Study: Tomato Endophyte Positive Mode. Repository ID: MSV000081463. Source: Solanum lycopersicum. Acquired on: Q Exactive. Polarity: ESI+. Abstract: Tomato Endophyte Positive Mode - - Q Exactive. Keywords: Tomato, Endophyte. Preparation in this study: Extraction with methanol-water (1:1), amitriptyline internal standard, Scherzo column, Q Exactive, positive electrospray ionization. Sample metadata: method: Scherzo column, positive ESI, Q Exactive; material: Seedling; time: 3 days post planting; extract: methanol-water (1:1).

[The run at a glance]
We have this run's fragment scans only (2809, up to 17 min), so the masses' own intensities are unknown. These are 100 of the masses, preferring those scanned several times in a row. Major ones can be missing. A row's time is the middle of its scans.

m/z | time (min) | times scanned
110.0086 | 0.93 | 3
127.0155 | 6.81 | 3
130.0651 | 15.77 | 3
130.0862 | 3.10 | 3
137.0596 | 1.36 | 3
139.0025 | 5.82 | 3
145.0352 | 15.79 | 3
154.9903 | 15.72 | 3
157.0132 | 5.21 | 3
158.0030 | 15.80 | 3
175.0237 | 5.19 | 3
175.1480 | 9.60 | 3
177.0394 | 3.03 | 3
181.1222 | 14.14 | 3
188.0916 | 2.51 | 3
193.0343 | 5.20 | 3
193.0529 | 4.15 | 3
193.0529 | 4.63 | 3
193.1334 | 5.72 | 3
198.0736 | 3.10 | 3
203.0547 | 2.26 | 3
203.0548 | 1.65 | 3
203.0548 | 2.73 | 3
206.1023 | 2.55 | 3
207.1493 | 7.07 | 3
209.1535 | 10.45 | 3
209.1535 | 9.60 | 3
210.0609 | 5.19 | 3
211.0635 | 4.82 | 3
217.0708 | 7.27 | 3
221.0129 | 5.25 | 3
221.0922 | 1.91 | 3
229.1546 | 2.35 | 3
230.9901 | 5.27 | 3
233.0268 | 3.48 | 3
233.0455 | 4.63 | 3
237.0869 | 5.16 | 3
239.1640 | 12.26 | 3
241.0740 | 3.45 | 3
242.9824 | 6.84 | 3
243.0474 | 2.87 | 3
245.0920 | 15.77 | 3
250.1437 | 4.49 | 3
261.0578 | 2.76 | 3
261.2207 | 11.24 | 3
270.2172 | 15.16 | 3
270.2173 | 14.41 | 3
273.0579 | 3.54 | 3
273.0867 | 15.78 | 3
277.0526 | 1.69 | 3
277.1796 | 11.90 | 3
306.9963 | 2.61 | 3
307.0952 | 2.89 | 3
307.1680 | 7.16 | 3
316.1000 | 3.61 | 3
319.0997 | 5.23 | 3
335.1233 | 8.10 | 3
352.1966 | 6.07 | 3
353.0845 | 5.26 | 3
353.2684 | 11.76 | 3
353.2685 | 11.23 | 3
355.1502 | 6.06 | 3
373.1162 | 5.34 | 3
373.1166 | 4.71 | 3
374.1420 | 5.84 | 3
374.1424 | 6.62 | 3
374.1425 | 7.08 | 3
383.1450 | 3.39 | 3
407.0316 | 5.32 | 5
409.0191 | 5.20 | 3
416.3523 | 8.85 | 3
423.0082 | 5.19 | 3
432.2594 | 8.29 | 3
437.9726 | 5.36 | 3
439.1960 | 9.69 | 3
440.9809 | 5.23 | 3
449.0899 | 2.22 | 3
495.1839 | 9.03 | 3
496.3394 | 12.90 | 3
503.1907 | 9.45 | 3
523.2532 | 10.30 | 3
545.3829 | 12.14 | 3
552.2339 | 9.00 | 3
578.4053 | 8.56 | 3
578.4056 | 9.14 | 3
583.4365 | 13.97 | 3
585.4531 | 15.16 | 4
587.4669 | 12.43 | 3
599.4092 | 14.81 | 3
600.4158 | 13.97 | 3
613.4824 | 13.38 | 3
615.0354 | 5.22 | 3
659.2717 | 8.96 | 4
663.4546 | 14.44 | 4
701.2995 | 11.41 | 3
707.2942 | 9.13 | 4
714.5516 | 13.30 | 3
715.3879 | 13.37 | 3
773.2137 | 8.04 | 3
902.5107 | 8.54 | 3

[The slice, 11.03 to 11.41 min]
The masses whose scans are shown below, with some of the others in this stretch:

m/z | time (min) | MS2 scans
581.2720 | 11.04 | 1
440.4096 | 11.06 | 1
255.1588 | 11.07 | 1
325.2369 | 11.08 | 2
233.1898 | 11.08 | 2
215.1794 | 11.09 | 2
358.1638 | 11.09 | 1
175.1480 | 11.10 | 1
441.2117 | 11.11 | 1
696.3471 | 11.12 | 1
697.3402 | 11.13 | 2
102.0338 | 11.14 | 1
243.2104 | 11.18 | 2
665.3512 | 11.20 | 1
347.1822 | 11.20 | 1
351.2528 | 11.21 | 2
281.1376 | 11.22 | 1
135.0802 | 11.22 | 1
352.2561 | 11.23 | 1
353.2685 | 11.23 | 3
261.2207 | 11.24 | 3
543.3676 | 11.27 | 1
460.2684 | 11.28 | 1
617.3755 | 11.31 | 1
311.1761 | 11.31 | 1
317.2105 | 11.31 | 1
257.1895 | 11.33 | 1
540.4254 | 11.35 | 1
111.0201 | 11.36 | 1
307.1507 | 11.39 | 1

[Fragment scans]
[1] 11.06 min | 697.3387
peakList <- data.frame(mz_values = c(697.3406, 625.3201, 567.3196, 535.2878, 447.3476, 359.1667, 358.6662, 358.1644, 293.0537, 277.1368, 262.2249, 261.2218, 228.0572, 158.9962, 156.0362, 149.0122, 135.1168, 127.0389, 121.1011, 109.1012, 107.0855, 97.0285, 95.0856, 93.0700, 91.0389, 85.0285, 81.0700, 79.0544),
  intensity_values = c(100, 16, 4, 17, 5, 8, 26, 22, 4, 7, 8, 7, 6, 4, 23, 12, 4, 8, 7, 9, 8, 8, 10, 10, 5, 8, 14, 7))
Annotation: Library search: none. No confident formula. Neutral losses: C6H10O5 to 535.2878. Small ions: 135.1168 C10H15+, 127.0389 C6H7O3+, 121.1011 C9H13+, 109.1012 C8H13+, 107.0855 C8H11+, 97.0285 C5H5O2+, 95.0856 C7H11+, 93.0700 C7H9+, 91.0389 C3H7O3+, 85.0285 C4H5O2+, 81.0700 C6H9+, 79.0544 C6H7+.

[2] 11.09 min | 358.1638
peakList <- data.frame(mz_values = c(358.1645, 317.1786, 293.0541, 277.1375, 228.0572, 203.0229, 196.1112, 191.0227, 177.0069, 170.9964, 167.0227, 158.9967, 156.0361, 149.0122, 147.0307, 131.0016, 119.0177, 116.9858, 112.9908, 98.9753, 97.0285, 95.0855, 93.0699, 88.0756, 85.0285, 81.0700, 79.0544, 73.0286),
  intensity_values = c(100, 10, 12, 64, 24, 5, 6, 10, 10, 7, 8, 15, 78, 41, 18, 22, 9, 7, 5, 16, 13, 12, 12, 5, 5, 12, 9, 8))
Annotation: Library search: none. No confident formula. Small ions: 97.0285 C5H5O2+, 95.0855 C7H11+, 93.0699 C7H9+, 88.0756 C4H10NO+, 85.0285 C4H5O2+, 81.0700 C6H9+, 79.0544 C6H7+, 73.0286 C3H5O2+.

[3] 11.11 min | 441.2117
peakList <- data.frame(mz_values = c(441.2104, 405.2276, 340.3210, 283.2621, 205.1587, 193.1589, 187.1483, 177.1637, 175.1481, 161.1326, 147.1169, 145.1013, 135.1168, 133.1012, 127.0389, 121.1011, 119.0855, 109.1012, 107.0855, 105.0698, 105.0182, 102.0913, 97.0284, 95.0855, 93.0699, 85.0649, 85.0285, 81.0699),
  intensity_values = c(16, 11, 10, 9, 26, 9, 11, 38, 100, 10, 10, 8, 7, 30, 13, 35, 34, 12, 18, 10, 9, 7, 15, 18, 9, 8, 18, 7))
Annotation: Ion formula C22H33O9+; adduct and structure open.
Annotated peaks:
441.2104 precursor
205.1587 C14H21O+
193.1589 C13H21O+
187.1483 C14H19+
177.1637 C13H21+
175.1481 C13H19+
161.1326 C12H17+
147.1169 C11H15+
145.1013 C11H13+
135.1168 C10H15+
133.1012 C10H13+
127.0389 C6H7O3+
121.1011 C9H13+
119.0855 C9H11+
109.1012 C8H13+
107.0855 C8H11+
105.0698 C8H9+
105.0182 C3H5O4+
97.0284 C5H5O2+
95.0855 C7H11+
93.0699 C7H9+
85.0649 C5H9O+
85.0285 C4H5O2+
81.0699 C6H9+

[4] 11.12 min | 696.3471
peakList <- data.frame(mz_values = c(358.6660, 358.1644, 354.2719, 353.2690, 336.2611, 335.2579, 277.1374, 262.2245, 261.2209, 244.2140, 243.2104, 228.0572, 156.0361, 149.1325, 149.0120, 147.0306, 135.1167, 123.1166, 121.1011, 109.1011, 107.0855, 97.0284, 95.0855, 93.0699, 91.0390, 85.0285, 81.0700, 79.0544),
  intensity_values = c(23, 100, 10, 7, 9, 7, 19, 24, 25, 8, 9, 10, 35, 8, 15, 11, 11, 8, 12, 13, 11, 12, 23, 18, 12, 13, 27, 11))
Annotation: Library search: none. No confident formula. Small ions: 149.1325 C11H17+, 135.1167 C10H15+, 123.1166 C9H15+, 121.1011 C9H13+, 109.1011 C8H13+, 107.0855 C8H11+, 97.0284 C5H5O2+, 95.0855 C7H11+, 93.0699 C7H9+, 91.0390 C3H7O3+, 85.0285 C4H5O2+, 81.0700 C6H9+, 79.0544 C6H7+.

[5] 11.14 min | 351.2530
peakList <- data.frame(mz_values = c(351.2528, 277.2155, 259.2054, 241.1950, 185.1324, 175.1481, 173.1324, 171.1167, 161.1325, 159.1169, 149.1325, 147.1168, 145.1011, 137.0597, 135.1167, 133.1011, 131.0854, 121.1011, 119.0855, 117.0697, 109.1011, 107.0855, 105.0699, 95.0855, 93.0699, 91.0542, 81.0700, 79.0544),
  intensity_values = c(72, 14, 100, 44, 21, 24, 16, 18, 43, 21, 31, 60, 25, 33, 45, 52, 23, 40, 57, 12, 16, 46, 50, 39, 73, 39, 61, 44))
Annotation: Likely formula C21H34O4 ([M+H]+, ion C21H35O4+).
Annotated peaks:
351.2528 precursor
277.2155 C18H29O2+
259.2054 C18H27O+
241.1950 C18H25+
185.1324 C14H17+
175.1481 C13H19+
173.1324 C13H17+
171.1167 C13H15+
161.1325 C12H17+
159.1169 C12H15+
149.1325 C11H17+
147.1168 C11H15+
145.1011 C11H13+
137.0597 C8H9O2+
135.1167 C10H15+
133.1011 C10H13+
131.0854 C10H11+
121.1011 C9H13+
119.0855 C9H11+
117.0697 C9H9+
109.1011 C8H13+
107.0855 C8H11+
105.0699 C8H9+
95.0855 C7H11+
93.0699 C7H9+
91.0542 C7H7+
81.0700 C6H9+
79.0544 C6H7+

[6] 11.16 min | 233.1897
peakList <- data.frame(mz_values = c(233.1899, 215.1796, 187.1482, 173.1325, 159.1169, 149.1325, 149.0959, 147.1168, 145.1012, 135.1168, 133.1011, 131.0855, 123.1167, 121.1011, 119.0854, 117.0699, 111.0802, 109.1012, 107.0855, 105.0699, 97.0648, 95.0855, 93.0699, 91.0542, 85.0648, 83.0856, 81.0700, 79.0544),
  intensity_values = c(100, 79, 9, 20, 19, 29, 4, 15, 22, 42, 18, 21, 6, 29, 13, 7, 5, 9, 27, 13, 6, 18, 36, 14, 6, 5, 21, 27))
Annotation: Ion formula C16H25O+; adduct and structure open.
Annotated peaks:
233.1899 precursor
215.1796 C16H23+
187.1482 C14H19+
173.1325 C13H17+
159.1169 C12H15+
149.1325 C11H17+
149.0959 C10H13O+
147.1168 C11H15+
145.1012 C11H13+
135.1168 C10H15+
133.1011 C10H13+
131.0855 C10H11+
123.1167 C9H15+
121.1011 C9H13+
119.0854 C9H11+
117.0699 C9H9+
111.0802 C7H11O+
109.1012 C8H13+
107.0855 C8H11+
105.0699 C8H9+
97.0648 C6H9O+
95.0855 C7H11+
93.0699 C7H9+
91.0542 C7H7+
85.0648 C5H9O+
83.0856 C6H11+
81.0700 C6H9+
79.0544 C6H7+

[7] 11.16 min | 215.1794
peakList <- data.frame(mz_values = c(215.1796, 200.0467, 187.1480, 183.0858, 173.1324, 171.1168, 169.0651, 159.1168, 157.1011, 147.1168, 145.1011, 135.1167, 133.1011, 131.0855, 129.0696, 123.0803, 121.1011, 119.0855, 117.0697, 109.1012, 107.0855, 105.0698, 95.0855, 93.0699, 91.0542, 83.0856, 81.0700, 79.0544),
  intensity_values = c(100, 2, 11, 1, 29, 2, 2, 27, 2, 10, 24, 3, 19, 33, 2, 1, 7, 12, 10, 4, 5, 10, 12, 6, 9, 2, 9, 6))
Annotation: Ion formula C16H23+; adduct and structure open.
Annotated peaks:
215.1796 precursor
187.1480 C14H19+
173.1324 C13H17+
171.1168 C13H15+
159.1168 C12H15+
157.1011 C12H13+
147.1168 C11H15+
145.1011 C11H13+
135.1167 C10H15+
133.1011 C10H13+
131.0855 C10H11+
129.0696 C10H9+
121.1011 C9H13+
119.0855 C9H11+
117.0697 C9H9+
109.1012 C8H13+
107.0855 C8H11+
105.0698 C8H9+
95.0855 C7H11+
93.0699 C7H9+
91.0542 C7H7+
83.0856 C6H11+
81.0700 C6H9+
79.0544 C6H7+

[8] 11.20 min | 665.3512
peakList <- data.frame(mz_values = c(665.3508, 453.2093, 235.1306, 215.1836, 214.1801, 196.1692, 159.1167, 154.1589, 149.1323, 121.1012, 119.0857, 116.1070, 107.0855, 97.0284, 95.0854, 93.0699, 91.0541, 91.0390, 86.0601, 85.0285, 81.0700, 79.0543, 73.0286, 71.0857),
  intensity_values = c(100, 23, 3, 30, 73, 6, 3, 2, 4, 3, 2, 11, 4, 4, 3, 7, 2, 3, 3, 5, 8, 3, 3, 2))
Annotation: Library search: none. No confident formula. Small ions: 149.1323 C11H17+, 116.1070 C6H14NO+, 97.0284 C5H5O2+, 93.0699 C7H9+, 85.0285 C4H5O2+, 81.0700 C6H9+.

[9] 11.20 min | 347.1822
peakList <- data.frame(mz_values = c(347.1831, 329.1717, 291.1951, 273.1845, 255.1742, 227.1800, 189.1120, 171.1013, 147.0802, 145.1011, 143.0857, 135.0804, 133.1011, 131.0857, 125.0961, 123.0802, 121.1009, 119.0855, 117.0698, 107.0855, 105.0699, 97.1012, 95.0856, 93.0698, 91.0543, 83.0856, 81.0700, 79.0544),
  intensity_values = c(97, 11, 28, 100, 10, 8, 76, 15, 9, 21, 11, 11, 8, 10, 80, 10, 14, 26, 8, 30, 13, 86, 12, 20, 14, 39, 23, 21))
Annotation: Ion formula probably C18H28NaO5+. Another ion of the same compound would help confirm this.
Annotated peaks:
347.1831 precursor
329.1717 C18H26NaO4+
273.1845 C18H25O2+
255.1742 C18H23O+
227.1800 C17H23+
189.1120 C9H17O4+
171.1013 C9H15O3+
147.0802 C10H11O+
145.1011 C11H13+
143.0857 C11H11+
135.0804 C9H11O+
133.1011 C10H13+
131.0857 C10H11+
125.0961 C8H13O+
123.0802 C8H11O+
121.1009 C9H13+
119.0855 C9H11+
117.0698 C9H9+
107.0855 C8H11+
105.0699 C8H9+
97.1012 C7H13+
95.0856 C7H11+
93.0698 C7H9+
91.0543 C7H7+
83.0856 C6H11+
81.0700 C6H9+
79.0544 C6H7+

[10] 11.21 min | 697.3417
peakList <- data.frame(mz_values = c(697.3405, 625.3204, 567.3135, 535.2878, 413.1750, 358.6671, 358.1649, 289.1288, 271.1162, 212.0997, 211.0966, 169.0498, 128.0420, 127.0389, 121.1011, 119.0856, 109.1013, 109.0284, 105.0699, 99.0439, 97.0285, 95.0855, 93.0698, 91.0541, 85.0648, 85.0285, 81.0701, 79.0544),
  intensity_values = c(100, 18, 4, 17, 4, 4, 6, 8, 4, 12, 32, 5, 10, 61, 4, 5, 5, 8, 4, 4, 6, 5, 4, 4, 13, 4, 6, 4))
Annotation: Ion formula probably C35H53O14+.
Annotated peaks:
697.3405 precursor
625.3204 C32H49O12+
289.1288 C13H21O7+
211.0966 C11H15O4+
169.0498 C8H9O4+
127.0389 C6H7O3+
121.1011 C9H13+
119.0856 C9H11+
109.1013 C8H13+
109.0284 C6H5O2+
105.0699 C8H9+
99.0439 C5H7O2+
97.0285 C5H5O2+
95.0855 C7H11+
93.0698 C7H9+
91.0541 C7H7+
85.0648 C5H9O+
85.0285 C4H5O2+
81.0701 C6H9+
79.0544 C6H7+

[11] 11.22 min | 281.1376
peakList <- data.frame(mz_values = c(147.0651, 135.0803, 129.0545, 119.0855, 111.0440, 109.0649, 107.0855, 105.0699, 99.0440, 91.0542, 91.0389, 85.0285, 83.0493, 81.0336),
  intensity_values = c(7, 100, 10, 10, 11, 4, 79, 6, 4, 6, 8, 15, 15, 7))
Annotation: Ion formula C15H21O5+; adduct and structure open.
Structure candidates for C15H22O6 [M+H-H2O]+, most likely first:
Cc1ccc(C2OC(CO)C(O)C(C(O)CO)O2)cc1C 9%
Cc1ccc(C2OCC(O)C(C(O)C(O)CO)O2)c(C)c1 5%
something else 86%
Annotated peaks:
147.0651 C6H11O4+
135.0803 C9H11O+
129.0545 C6H9O3+
119.0855 C9H11+
111.0440 C6H7O2+
107.0855 C8H11+
105.0699 C8H9+
99.0440 C5H7O2+
91.0542 C7H7+
91.0389 C3H7O3+
85.0285 C4H5O2+
83.0493 C5H7O+
81.0336 C5H5O+

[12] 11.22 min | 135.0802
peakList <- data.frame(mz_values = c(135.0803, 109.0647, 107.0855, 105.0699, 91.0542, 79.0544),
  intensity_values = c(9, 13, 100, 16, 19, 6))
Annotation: Ion formula C9H11O+; adduct and structure open.
Annotated peaks:
135.0803 precursor
109.0647 C7H9O+
107.0855 C8H11+
105.0699 C8H9+
91.0542 C7H7+
79.0544 C6H7+

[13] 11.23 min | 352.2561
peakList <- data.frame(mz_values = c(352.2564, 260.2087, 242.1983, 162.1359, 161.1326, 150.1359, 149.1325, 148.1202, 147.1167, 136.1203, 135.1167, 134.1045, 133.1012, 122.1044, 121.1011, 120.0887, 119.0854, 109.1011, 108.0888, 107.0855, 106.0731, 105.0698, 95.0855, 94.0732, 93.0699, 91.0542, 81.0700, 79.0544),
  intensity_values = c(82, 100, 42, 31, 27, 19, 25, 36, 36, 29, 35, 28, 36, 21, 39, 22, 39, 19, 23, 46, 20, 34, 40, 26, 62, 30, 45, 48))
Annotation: Ion formula C21H35O4+; adduct and structure open. The selected precursor is its M+1 isotope peak.

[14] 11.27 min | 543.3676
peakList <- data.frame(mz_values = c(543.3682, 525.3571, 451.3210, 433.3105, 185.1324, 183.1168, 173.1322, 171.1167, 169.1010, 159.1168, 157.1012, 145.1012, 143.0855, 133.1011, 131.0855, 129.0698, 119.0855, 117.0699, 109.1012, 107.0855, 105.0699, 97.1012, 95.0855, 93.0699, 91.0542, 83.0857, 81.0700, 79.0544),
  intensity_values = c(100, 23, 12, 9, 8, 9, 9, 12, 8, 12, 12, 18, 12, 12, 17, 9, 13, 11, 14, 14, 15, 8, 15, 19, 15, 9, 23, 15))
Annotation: Ion formula C33H51O6+; adduct and structure open.
Annotated peaks:
543.3682 precursor
525.3571 C33H49O5+
451.3210 C30H43O3+
433.3105 C30H41O2+
185.1324 C14H17+
183.1168 C14H15+
173.1322 C13H17+
171.1167 C13H15+
169.1010 C13H13+
159.1168 C12H15+
157.1012 C12H13+
145.1012 C11H13+
143.0855 C11H11+
133.1011 C10H13+
131.0855 C10H11+
129.0698 C10H9+
119.0855 C9H11+
117.0699 C9H9+
109.1012 C8H13+
107.0855 C8H11+
105.0699 C8H9+
97.1012 C7H13+
95.0855 C7H11+
93.0699 C7H9+
91.0542 C7H7+
83.0857 C6H11+
81.0700 C6H9+
79.0544 C6H7+

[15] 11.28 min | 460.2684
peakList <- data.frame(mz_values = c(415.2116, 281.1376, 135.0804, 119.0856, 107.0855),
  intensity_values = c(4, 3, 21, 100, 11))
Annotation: Ion formula probably C26H38NO6+. Another ion of the same compound would help confirm this.
Annotated peaks:
135.0804 C9H11O+
119.0856 C9H11+
107.0855 C8H11+

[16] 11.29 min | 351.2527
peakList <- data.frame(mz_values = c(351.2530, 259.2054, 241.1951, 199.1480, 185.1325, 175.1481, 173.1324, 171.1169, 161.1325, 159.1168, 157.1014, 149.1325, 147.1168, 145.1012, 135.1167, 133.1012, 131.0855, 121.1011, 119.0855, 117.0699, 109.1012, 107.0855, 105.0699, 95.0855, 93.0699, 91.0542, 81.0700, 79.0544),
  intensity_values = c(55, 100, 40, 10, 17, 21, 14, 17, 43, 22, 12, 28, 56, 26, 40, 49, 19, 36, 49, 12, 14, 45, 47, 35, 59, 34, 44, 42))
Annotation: Likely formula C21H34O4 ([M+H]+, ion C21H35O4+).
Annotated peaks:
351.2530 precursor
259.2054 C18H27O+
241.1951 C18H25+
185.1325 C14H17+
175.1481 C13H19+
173.1324 C13H17+
171.1169 C13H15+
161.1325 C12H17+
159.1168 C12H15+
157.1014 C12H13+
149.1325 C11H17+
147.1168 C11H15+
145.1012 C11H13+
135.1167 C10H15+
133.1012 C10H13+
131.0855 C10H11+
121.1011 C9H13+
119.0855 C9H11+
117.0699 C9H9+
109.1012 C8H13+
107.0855 C8H11+
105.0699 C8H9+
95.0855 C7H11+
93.0699 C7H9+
91.0542 C7H7+
81.0700 C6H9+
79.0544 C6H7+

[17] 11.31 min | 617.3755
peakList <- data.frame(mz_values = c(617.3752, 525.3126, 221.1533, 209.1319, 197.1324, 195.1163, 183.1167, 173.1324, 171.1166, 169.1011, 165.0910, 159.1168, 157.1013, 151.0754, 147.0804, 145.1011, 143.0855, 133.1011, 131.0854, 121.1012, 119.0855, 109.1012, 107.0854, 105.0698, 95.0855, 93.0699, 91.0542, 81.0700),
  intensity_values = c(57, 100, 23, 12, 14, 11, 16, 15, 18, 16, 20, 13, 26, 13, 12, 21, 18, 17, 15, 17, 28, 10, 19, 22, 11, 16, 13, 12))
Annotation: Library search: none. Formula candidates: C39H54O4P+, score 0.18; C29H53N4O10+, score 0.13. Small ions: 173.1324 C13H17+, 171.1166 C13H15+, 169.1011 C13H13+, 159.1168 C12H15+, 157.1013 C12H13+, 145.1011 C11H13+, 143.0855 C11H11+, 133.1011 C10H13+, 131.0854 C10H11+, 121.1012 C9H13+, 119.0855 C9H11+, 109.1012 C8H13+, 107.0854 C8H11+, 105.0698 C8H9+, 95.0855 C7H11+, 93.0699 C7H9+, 91.0542 C7H7+, 81.0700 C6H9+.

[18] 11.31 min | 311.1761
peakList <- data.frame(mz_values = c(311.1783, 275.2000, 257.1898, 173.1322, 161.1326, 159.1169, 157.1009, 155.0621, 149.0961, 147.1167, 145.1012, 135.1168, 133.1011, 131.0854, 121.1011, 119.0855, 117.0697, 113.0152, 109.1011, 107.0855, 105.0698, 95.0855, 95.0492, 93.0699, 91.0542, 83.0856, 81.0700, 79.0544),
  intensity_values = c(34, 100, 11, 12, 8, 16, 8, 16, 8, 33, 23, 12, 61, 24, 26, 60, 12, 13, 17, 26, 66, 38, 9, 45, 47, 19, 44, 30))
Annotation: Ion formula probably C18H28ClO2+.
Annotated peaks:
311.1783 precursor
275.2000 C18H27O2+
257.1898 C18H25O+
173.1322 C13H17+
161.1326 C12H17+
159.1169 C12H15+
157.1009 C12H13+
155.0621 C9H12Cl+
149.0961 C10H13O+
147.1167 C11H15+
145.1012 C11H13+
135.1168 C10H15+
133.1011 C10H13+
131.0854 C10H11+
121.1011 C9H13+
119.0855 C9H11+
117.0697 C9H9+
113.0152 C6H6Cl+
109.1011 C8H13+
107.0855 C8H11+
105.0698 C8H9+
95.0855 C7H11+
95.0492 C6H7O+
93.0699 C7H9+
91.0542 C7H7+
83.0856 C6H11+
81.0700 C6H9+
79.0544 C6H7+

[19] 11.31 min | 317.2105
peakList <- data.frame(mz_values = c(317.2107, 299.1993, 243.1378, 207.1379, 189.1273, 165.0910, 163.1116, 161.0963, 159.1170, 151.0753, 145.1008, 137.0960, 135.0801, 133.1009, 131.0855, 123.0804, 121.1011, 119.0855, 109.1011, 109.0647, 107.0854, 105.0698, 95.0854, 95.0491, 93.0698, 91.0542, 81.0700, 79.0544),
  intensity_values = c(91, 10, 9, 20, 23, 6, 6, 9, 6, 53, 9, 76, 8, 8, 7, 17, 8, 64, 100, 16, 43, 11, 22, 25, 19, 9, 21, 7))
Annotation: Likely formula C20H28O3 ([M+H]+, ion C20H29O3+).
Structure candidates for C20H28O3 [M+H]+, most likely first:
hydroxyretinoate, CC(C=CC1=C(C)C(O)CCC1(C)C)=CC=CC(C)=CC(=O)O 18%
CC(C=CC1=C(C)C(=O)C(O)CC1(C)C)=CC=CC(C)=CCO 7%
CC(C=CC=C(C)C=CC(=O)C1(C)CC(O)CC1(C)C)=CC=O 5%
CC(C=CC=C(C)C=CC12OC1(C)CC(O)CC2(C)C)=CC=O (in silico) 3%
something else 67%
Annotated peaks:
317.2107 precursor
299.1993 C20H27O2+
243.1378 C16H19O2+
207.1379 C13H19O2+
189.1273 C13H17O+
165.0910 C10H13O2+
163.1116 C11H15O+
161.0963 C11H13O+
159.1170 C12H15+
151.0753 C9H11O2+
145.1008 C11H13+
137.0960 C9H13O+
135.0801 C9H11O+
133.1009 C10H13+
131.0855 C10H11+
123.0804 C8H11O+
121.1011 C9H13+
119.0855 C9H11+
109.1011 C8H13+
109.0647 C7H9O+
107.0854 C8H11+
105.0698 C8H9+
95.0854 C7H11+
95.0491 C6H7O+
93.0698 C7H9+
91.0542 C7H7+
81.0700 C6H9+
79.0544 C6H7+

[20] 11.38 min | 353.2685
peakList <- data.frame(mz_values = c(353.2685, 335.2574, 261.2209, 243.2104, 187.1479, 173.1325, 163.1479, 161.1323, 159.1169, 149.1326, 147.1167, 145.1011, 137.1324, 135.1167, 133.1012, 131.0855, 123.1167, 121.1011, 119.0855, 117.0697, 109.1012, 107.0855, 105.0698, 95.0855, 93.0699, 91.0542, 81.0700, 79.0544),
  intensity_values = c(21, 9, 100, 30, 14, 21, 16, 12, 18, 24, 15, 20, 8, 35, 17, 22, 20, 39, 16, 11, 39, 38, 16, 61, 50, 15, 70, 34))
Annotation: A weak lead: MG 18:3, C21H36O4, [M+H]+.
Annotated peaks:
353.2685 precursor
335.2574 C21H35O3+
261.2209 C18H29O+
243.2104 C18H27+
187.1479 C14H19+
173.1325 C13H17+
163.1479 C12H19+
161.1323 C12H17+
159.1169 C12H15+
149.1326 C11H17+
147.1167 C11H15+
145.1011 C11H13+
137.1324 C10H17+
135.1167 C10H15+
133.1012 C10H13+
131.0855 C10H11+
123.1167 C9H15+
121.1011 C9H13+
119.0855 C9H11+
117.0697 C9H9+
109.1012 C8H13+
107.0855 C8H11+
105.0698 C8H9+
95.0855 C7H11+
93.0699 C7H9+
91.0542 C7H7+
81.0700 C6H9+
79.0544 C6H7+

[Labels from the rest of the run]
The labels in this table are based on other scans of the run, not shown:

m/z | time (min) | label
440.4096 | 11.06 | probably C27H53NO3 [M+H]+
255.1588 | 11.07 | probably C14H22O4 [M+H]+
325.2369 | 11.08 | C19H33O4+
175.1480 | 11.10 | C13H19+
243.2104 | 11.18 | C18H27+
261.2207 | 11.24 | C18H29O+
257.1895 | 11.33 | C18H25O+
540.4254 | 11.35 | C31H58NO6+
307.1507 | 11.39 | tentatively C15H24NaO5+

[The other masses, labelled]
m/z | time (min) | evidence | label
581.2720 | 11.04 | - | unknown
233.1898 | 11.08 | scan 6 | C16H25O+
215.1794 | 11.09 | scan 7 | C16H23+
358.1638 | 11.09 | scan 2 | unknown
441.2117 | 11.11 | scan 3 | C22H33O9+
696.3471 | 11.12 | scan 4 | unknown
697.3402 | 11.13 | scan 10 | tentatively C35H53O14+
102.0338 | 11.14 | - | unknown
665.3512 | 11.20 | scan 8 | unknown
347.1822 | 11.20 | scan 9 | tentatively C18H28NaO5+
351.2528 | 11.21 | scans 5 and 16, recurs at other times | probably C21H34O4 [M+H]+ (perhaps background, or a peak's tail)
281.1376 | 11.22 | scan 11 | C15H21O5+
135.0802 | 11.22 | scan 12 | C9H11O+
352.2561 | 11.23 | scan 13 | perhaps an isotope peak of C21H35O4+
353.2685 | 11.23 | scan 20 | tentatively MG 18:3, C21H36O4 [M+H]+
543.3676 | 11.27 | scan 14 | C33H51O6+
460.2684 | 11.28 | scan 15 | tentatively C26H38NO6+
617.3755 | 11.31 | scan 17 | unknown
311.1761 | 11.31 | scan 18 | tentatively C18H28ClO2+
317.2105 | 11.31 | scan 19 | probably C20H28O3 [M+H]+
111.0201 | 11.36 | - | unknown